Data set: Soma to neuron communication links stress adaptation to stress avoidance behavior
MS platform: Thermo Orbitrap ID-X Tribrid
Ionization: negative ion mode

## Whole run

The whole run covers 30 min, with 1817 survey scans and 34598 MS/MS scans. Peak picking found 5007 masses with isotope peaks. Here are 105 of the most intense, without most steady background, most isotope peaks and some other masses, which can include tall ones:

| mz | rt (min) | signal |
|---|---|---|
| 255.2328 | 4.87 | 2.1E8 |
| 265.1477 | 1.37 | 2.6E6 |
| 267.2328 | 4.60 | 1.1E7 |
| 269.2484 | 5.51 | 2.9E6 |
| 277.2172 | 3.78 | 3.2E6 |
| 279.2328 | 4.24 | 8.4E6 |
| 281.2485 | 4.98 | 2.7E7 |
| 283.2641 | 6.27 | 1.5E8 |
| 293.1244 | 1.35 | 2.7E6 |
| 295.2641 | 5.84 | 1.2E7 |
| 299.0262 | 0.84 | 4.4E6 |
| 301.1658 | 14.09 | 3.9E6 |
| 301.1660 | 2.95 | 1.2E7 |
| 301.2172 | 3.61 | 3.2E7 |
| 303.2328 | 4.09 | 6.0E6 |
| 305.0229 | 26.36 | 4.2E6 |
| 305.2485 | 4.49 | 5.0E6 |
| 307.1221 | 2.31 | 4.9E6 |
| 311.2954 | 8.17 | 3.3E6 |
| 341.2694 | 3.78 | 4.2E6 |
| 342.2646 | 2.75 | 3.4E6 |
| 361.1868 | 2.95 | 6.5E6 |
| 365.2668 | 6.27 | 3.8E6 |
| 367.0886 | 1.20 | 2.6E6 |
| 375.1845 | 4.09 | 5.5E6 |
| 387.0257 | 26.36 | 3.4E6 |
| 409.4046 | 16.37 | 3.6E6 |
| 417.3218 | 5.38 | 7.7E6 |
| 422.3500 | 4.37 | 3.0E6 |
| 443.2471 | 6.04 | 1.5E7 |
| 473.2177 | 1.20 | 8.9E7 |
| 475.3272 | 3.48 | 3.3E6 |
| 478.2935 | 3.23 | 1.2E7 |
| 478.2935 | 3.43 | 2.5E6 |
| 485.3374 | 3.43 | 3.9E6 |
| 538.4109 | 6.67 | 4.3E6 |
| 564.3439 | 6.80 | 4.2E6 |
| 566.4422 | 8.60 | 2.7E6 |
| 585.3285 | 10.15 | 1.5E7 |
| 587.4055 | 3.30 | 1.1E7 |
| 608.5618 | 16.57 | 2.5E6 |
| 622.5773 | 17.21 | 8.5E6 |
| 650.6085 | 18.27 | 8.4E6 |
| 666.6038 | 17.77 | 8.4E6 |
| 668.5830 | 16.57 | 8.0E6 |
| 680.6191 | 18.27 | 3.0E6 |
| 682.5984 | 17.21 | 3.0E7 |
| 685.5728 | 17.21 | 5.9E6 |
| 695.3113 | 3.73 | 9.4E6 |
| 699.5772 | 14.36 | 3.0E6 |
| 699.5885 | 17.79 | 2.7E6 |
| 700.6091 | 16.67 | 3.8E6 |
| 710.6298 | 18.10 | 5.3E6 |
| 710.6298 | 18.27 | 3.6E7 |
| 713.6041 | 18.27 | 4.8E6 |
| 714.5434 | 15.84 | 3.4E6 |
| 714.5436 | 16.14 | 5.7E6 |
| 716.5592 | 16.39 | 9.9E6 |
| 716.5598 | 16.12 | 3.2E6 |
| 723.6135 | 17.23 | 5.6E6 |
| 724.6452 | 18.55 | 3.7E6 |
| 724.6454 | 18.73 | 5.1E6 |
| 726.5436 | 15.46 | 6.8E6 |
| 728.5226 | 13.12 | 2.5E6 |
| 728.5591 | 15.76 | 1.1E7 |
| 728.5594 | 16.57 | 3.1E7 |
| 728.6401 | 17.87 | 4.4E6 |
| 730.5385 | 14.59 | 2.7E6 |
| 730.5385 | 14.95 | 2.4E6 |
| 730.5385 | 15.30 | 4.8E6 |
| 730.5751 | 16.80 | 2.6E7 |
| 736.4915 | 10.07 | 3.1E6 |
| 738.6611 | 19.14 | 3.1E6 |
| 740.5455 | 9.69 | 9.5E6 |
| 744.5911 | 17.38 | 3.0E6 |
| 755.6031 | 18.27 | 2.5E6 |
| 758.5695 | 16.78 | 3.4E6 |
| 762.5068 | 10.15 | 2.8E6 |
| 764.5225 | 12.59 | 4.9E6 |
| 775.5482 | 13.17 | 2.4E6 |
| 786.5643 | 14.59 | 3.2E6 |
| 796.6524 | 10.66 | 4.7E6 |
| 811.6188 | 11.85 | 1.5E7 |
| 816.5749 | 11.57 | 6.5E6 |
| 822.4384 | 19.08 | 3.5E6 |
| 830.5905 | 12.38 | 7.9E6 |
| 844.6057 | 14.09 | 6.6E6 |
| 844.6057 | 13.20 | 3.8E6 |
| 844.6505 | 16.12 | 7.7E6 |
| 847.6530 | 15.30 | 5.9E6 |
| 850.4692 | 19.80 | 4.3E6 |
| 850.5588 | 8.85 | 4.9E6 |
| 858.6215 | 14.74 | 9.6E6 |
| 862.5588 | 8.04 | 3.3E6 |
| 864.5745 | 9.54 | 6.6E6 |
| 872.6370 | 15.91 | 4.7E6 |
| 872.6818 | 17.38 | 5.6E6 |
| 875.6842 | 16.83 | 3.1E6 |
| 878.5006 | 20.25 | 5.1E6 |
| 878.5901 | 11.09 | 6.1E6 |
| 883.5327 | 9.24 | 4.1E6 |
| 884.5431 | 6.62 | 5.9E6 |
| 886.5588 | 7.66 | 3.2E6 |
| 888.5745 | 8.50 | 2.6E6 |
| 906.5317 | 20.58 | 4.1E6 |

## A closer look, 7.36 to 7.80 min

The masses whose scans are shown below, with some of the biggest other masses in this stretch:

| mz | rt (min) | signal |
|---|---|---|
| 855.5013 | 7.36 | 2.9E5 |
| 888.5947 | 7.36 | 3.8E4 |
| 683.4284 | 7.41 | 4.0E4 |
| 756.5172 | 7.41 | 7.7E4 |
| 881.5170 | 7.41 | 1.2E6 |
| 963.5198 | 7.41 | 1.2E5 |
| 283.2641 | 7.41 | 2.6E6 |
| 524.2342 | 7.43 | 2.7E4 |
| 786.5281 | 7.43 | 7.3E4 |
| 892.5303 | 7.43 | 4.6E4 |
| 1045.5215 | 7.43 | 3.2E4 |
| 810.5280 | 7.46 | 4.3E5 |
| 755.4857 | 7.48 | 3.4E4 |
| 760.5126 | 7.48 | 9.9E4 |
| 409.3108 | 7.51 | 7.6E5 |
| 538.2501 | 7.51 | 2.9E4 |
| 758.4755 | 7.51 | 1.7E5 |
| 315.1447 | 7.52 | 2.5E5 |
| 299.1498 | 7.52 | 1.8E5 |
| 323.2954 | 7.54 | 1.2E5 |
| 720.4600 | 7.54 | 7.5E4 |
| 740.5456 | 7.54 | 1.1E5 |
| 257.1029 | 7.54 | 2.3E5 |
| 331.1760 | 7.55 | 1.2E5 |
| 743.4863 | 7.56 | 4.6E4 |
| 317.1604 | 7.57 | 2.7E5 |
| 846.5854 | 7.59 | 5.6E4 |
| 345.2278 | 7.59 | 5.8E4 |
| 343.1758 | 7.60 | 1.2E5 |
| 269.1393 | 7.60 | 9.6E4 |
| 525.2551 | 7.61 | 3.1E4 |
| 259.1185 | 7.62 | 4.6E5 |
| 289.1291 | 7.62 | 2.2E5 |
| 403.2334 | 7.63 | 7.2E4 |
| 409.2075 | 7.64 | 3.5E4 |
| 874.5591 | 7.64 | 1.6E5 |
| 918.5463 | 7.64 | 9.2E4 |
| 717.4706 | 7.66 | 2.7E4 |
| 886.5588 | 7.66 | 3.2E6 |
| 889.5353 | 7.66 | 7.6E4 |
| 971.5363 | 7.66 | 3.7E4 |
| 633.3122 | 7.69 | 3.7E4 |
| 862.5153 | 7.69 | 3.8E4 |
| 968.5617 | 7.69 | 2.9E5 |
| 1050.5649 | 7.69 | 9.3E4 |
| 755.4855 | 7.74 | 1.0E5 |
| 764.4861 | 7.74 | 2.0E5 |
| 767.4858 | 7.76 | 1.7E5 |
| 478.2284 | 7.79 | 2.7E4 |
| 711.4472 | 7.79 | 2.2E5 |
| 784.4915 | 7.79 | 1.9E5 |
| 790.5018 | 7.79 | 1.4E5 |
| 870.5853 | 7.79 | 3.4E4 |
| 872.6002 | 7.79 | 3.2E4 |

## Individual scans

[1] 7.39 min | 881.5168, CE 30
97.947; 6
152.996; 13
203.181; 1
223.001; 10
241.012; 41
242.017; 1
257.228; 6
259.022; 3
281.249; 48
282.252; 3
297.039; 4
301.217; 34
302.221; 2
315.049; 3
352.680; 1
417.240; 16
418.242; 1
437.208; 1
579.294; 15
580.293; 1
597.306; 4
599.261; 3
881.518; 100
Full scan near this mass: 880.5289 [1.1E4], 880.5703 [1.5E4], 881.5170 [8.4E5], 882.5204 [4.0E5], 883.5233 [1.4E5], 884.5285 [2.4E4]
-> Fragments are those of a phosphatidylinositol. Mass fits PI 18:1_20:5, C47H79O13P, as [M-H]-.
Annotated peaks:
881.518 C47H78O13P- (precursor)
597.306 C27H50O12P-
579.294 C27H48O11P-
417.240 C21H38O6P-
315.049 C9H16O10P-
301.217 C20H29O2-
297.039 C9H14O9P-
281.249 C18H33O2-
259.022 C6H12O9P-
257.228 C19H29-
241.012 C6H10O8P-
223.001 C6H8O7P-
152.996 C3H6O5P-

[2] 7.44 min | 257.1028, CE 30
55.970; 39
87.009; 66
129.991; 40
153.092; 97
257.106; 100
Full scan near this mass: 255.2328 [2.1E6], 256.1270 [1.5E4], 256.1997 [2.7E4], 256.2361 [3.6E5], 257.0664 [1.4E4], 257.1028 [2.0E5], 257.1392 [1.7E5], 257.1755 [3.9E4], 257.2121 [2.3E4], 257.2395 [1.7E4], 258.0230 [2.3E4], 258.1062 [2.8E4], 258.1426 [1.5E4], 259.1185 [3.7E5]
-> Ion formula probably C12H17O6-. (p = 0.85) The spectrum may be mixed.
Structure candidates for C12H18O6 [M-H]-, most likely first:
COC(=O)C(C(=O)O)C1CCOC2(CCOC2)C1: 18%
none of these: 82%
Annotated peaks:
257.106 C12H17O6- (precursor)
153.092 C9H13O2-
129.991 C4H2O5-•
87.009 C3H3O3-

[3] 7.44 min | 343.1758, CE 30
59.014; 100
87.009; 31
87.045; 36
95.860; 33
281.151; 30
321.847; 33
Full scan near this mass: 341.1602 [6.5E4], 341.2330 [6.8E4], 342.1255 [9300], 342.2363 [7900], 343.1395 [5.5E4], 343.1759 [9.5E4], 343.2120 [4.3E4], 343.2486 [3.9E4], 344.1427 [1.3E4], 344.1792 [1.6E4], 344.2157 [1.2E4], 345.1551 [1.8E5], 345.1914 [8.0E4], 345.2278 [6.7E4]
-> Ion formula probably C17H27O7-. (p = 0.80) The spectrum may be mixed.
Annotated peaks:
87.045 C4H7O2-
87.009 C3H3O3-
59.014 C2H3O2-

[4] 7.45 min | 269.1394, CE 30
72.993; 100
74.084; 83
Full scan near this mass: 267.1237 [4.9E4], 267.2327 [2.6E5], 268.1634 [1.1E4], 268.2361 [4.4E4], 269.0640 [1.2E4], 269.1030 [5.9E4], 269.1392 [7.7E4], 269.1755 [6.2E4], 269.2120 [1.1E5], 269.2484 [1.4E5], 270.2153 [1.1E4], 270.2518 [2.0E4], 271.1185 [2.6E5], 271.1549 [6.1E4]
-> The ion is C14H21O5-. A better scan would help confirm this. (p = 0.94) The spectrum may be mixed.
Annotated peaks:
72.993 C2HO3-

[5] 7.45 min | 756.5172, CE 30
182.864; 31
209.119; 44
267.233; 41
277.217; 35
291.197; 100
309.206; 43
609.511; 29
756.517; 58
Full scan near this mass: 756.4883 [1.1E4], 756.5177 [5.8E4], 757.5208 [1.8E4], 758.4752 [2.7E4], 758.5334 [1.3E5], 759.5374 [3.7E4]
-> Probably PE 36:3;O, C41H76NO9P, as [M-H]-. (p = 0.78).
Annotated peaks:
756.517 C41H75NO9P- (precursor)
609.511 C37H69O6-
309.206 C18H29O4-
291.197 C18H27O3-
277.217 C18H29O2-
267.233 C17H31O2-
209.119 C12H17O3-

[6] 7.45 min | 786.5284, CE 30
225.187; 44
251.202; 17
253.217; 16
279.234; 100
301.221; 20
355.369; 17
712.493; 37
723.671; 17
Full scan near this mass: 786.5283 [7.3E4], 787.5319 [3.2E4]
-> PC 32:3, C40H74NO8P, [M+CH3COO]-; phosphatidylcholine by its class-specific fragments.
Annotated peaks:
712.493 C39H71NO8P- (loss of C3H6O2)
279.234 C18H31O2-
253.217 C16H29O2-
251.202 C16H27O2-

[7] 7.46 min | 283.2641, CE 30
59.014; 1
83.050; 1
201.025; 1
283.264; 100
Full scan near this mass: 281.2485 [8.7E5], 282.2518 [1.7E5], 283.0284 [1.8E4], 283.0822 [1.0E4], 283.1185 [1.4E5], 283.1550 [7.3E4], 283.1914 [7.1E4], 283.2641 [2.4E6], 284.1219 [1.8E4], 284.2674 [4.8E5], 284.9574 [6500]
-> Ion formula probably C18H35O2-. (p = 0.79).
Annotated peaks:
283.264 C18H35O2- (precursor)
83.050 C5H7O-
59.014 C2H3O2-

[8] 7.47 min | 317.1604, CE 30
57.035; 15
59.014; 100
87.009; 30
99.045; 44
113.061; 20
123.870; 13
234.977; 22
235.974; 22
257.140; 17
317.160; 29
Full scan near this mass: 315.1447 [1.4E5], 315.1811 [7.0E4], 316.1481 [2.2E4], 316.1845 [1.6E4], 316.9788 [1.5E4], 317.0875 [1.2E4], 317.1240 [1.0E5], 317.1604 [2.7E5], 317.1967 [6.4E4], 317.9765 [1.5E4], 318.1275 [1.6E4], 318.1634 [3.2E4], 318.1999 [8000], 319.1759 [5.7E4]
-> Ion formula probably C15H25O7-. (p = 0.84).
Annotated peaks:
317.160 C15H25O7- (precursor)
257.140 C13H21O5- (loss of C2H4O2)
113.061 C6H9O2-
99.045 C5H7O2-
87.009 C3H3O3-
59.014 C2H3O2-
57.035 C3H5O-

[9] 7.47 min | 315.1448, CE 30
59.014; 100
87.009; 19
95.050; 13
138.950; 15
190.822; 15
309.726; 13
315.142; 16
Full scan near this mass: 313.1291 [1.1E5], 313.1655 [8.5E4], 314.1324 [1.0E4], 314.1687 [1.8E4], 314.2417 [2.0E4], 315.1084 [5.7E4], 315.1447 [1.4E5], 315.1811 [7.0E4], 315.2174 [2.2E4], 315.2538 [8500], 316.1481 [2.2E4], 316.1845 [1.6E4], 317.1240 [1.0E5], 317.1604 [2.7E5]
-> The ion is C15H23O7-. A better scan would help confirm this. (p = 0.93) The spectrum may be mixed.
Annotated peaks:
315.142 C15H23O7- (precursor)
95.050 C6H7O-
87.009 C3H3O3-
59.014 C2H3O2-

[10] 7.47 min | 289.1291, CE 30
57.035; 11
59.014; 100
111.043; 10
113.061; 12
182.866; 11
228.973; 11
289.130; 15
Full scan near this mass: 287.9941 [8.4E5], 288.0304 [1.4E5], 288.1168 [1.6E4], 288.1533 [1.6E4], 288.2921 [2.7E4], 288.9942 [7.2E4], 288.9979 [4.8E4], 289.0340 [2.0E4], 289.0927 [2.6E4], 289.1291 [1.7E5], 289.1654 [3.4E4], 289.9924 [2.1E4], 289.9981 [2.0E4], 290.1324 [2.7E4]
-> Ion formula probably C13H21O7-. (p = 0.80) The spectrum may be mixed.
Annotated peaks:
289.130 C13H21O7- (precursor)
113.061 C6H9O2-
59.014 C2H3O2-
57.035 C3H5O-

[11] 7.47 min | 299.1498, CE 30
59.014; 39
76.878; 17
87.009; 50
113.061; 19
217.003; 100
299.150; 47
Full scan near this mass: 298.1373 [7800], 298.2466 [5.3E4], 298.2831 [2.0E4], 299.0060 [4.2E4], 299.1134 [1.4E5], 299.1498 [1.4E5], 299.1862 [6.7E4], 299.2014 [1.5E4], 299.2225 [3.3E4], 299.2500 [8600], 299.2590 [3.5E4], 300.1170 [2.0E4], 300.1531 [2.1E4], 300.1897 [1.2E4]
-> Ion formula probably C15H23O6-. A better scan would help confirm this. The spectrum may be mixed.

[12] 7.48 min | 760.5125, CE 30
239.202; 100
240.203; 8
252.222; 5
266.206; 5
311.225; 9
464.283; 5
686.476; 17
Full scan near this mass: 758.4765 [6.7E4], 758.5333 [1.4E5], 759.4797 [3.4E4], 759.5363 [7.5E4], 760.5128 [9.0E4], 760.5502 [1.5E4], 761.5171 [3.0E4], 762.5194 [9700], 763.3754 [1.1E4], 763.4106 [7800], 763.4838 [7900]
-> The fragments point to phosphatidylcholine: PC 15:1_15:1, C38H72NO8P, [M+CH3COO]-.
Annotated peaks:
686.476 C37H69NO8P- (loss of C3H6O2)
239.202 C15H27O2-

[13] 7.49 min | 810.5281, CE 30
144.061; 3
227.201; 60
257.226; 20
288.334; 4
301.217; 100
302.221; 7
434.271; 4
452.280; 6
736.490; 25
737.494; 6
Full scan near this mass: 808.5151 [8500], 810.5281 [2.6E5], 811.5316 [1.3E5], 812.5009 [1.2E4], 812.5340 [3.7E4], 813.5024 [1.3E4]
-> [M+CH3COO]- of PC 14:0_20:5, C42H74NO8P (rule-based lipid annotation).
Annotated peaks:
736.490 C41H71NO8P- (loss of C3H6O2)
301.217 C20H29O2-
227.201 C14H27O2-

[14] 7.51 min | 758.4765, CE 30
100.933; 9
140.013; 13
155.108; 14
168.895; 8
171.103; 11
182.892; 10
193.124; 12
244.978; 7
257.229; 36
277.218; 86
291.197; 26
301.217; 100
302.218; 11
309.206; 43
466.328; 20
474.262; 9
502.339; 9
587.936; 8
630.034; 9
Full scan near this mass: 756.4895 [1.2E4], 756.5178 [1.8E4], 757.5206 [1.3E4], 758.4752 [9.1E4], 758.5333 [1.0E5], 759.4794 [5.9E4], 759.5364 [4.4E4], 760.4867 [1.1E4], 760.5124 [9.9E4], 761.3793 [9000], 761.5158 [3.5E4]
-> C43H69NO8P-; most likely C43H70NO8P as [M-H]-. No structure assigned. (p = 0.95). Class: Glycerophospholipids.
Annotated peaks:
474.262 C23H41NO7P-
309.206 C18H29O4-
301.217 C20H29O2-
291.197 C18H27O3-
277.218 C18H29O2-
171.103 C9H15O3-
155.108 C9H15O2-
140.013 C2H7NO4P-

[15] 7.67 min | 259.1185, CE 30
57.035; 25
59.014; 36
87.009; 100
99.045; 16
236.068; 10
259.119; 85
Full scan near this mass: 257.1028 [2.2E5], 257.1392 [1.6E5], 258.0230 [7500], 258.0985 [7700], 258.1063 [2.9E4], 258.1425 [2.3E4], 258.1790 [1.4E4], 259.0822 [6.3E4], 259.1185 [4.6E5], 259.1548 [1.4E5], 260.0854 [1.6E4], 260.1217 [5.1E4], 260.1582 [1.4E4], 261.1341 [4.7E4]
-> The ion is C12H19O6-. (p = 0.99).
Annotated peaks:
259.119 C12H19O6- (precursor)
99.045 C5H7O2-
87.009 C3H3O3-
59.014 C2H3O2-
57.035 C3H5O-

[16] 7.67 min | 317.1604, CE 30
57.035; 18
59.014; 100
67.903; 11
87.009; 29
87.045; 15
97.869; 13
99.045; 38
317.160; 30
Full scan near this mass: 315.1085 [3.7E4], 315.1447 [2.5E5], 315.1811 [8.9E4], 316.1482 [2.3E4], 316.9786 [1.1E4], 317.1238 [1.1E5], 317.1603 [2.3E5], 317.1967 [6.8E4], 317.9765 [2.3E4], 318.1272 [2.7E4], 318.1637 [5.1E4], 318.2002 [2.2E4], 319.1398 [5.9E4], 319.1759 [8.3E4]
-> The ion is C15H25O7-. (p = 0.92).
Annotated peaks:
317.160 C15H25O7- (precursor)
99.045 C5H7O2-
87.045 C4H7O2-
87.009 C3H3O3-
59.014 C2H3O2-
57.035 C3H5O-

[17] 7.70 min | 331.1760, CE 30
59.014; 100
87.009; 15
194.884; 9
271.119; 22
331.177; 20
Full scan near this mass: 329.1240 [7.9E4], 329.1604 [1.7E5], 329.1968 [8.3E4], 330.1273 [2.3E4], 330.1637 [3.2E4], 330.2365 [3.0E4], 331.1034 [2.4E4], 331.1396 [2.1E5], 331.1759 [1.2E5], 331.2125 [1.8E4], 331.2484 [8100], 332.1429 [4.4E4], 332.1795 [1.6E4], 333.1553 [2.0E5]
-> The ion is C16H27O7-. (p = 0.98).
Annotated peaks:
331.177 C16H27O7- (precursor)
271.119 C13H19O6- (loss of C3H8O)
87.009 C3H3O3-
59.014 C2H3O2-

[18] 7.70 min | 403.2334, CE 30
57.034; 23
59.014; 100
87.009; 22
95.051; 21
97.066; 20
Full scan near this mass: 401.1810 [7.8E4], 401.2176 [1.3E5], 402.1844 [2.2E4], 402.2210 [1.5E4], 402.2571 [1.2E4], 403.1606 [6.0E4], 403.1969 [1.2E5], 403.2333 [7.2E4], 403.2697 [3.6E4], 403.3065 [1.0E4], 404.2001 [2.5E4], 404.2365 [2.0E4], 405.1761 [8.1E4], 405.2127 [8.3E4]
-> The ion is C20H35O8-. (p = 0.95).
Annotated peaks:
97.066 C6H9O-
95.051 C6H7O-
87.009 C3H3O3-
59.014 C2H3O2-
57.034 C3H5O-

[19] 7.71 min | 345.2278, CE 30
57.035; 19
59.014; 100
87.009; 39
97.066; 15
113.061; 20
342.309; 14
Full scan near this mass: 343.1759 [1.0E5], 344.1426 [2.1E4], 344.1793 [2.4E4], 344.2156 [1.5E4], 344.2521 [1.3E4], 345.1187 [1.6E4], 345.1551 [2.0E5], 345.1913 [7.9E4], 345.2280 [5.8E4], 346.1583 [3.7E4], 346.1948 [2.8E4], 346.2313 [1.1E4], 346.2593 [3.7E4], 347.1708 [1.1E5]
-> Ion formula probably C18H33O6-. (p = 0.85) The spectrum may be mixed.
Annotated peaks:
113.061 C6H9O2-
97.066 C6H9O-
87.009 C3H3O3-
59.014 C2H3O2-
57.035 C3H5O-

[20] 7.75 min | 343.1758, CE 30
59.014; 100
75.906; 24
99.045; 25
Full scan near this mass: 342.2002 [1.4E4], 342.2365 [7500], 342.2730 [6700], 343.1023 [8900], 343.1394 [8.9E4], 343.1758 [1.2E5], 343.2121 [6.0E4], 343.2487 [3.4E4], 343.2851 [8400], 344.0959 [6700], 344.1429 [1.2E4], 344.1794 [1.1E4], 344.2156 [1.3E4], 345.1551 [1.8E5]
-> The ion is C17H27O7-. (p = 0.93).
Annotated peaks:
99.045 C5H7O2-
59.014 C2H3O2-

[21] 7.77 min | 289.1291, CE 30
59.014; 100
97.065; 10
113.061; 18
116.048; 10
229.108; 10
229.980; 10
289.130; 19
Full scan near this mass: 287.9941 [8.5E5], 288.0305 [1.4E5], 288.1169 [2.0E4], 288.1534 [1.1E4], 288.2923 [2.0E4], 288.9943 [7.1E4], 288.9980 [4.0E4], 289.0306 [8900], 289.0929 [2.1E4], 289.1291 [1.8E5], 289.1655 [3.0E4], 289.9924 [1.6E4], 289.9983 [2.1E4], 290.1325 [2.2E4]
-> The ion is C13H21O7-. (p = 0.99).
Annotated peaks:
289.130 C13H21O7- (precursor)
229.108 C11H17O5- (loss of C2H4O2)
113.061 C6H9O2-
97.065 C6H9O-
59.014 C2H3O2-

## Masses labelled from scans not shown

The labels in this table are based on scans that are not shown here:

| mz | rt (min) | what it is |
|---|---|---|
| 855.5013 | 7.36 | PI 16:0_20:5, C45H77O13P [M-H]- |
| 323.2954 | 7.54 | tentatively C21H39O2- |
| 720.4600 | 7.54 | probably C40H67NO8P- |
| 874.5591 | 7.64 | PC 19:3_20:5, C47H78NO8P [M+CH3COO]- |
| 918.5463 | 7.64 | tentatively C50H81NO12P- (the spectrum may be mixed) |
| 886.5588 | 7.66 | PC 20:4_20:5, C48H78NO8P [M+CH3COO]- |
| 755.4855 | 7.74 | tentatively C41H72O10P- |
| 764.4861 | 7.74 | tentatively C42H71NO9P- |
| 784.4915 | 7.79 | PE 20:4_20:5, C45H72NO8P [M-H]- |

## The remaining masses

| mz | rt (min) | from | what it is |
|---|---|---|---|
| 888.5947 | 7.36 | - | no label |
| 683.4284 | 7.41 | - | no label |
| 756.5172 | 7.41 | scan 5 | likely PE 36:3;O, C41H76NO9P [M-H]- |
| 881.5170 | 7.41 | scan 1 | PI 18:1_20:5, C47H79O13P [M-H]- |
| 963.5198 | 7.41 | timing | probably [M-H+CH3COONa]- of the molecule that gives 881.5170 (PI 18:1_20:5) |
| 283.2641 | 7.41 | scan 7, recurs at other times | tentatively C18H35O2- (perhaps background, or a peak's tail) |
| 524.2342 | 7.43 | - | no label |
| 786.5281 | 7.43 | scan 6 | PC 32:3, C40H74NO8P [M+CH3COO]- |
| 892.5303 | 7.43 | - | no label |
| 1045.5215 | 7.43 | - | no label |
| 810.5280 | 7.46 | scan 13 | PC 14:0_20:5, C42H74NO8P [M+CH3COO]- |
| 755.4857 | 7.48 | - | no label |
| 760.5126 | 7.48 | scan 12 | PC 15:1_15:1, C38H72NO8P [M+CH3COO]- |
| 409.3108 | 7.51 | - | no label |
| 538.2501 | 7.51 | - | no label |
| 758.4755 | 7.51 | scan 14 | probably C43H70NO8P [M-H]- |
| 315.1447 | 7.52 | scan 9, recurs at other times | probably C15H23O7- (the spectrum may be mixed) (perhaps background, or a peak's tail) |
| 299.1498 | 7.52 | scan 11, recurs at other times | tentatively C15H23O6- (the spectrum may be mixed) (perhaps background, or a peak's tail) |
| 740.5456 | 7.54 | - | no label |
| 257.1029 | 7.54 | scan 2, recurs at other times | tentatively C12H17O6- (the spectrum may be mixed) (perhaps background, or a peak's tail) |
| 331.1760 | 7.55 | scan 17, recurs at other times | C16H27O7- (perhaps background, or a peak's tail) |
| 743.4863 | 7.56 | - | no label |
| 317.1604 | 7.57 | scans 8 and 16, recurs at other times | tentatively C15H25O7- (perhaps background, or a peak's tail) |
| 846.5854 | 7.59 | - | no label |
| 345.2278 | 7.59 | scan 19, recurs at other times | tentatively C18H33O6- (the spectrum may be mixed) (perhaps background, or a peak's tail) |
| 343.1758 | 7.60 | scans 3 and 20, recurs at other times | tentatively C17H27O7- (the spectrum may be mixed) (perhaps background, or a peak's tail) |
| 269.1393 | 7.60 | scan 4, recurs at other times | probably C14H21O5- (the spectrum may be mixed) (perhaps background, or a peak's tail) |
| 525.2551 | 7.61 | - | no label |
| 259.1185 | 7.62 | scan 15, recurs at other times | C12H19O6- (perhaps background, or a peak's tail) |
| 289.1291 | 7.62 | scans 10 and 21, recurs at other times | tentatively C13H21O7- (the spectrum may be mixed) (perhaps background, or a peak's tail) |
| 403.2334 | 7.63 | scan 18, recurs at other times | C20H35O8- (perhaps background, or a peak's tail) |
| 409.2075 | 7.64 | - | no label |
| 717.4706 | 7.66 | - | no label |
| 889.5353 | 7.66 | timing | probably [M+NO3]- of the molecule that gives 886.5588 (PC 20:4_20:5) |
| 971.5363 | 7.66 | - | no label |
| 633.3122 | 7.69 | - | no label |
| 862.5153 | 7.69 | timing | probably [M+Cl]- of the molecule that gives 886.5588 (PC 20:4_20:5) |
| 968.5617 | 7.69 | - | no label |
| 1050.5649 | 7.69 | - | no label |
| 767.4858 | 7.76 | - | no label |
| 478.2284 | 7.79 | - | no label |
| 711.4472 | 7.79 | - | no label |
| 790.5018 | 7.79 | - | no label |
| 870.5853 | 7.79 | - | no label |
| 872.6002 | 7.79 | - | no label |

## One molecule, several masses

- At 7.41 min, 2 masses probably come from one molecule, PI 18:1_20:5 (C47H79O13P): 881.5170 [M-H]- and 963.5198 [M-H+CH3COONa]-.
- At 7.66 min, 3 masses probably come from one molecule, PC 20:4_20:5 (C48H78NO8P): 886.5588 [M+CH3COO]-, 862.5153 [M+Cl]- and 889.5353 [M+NO3]-.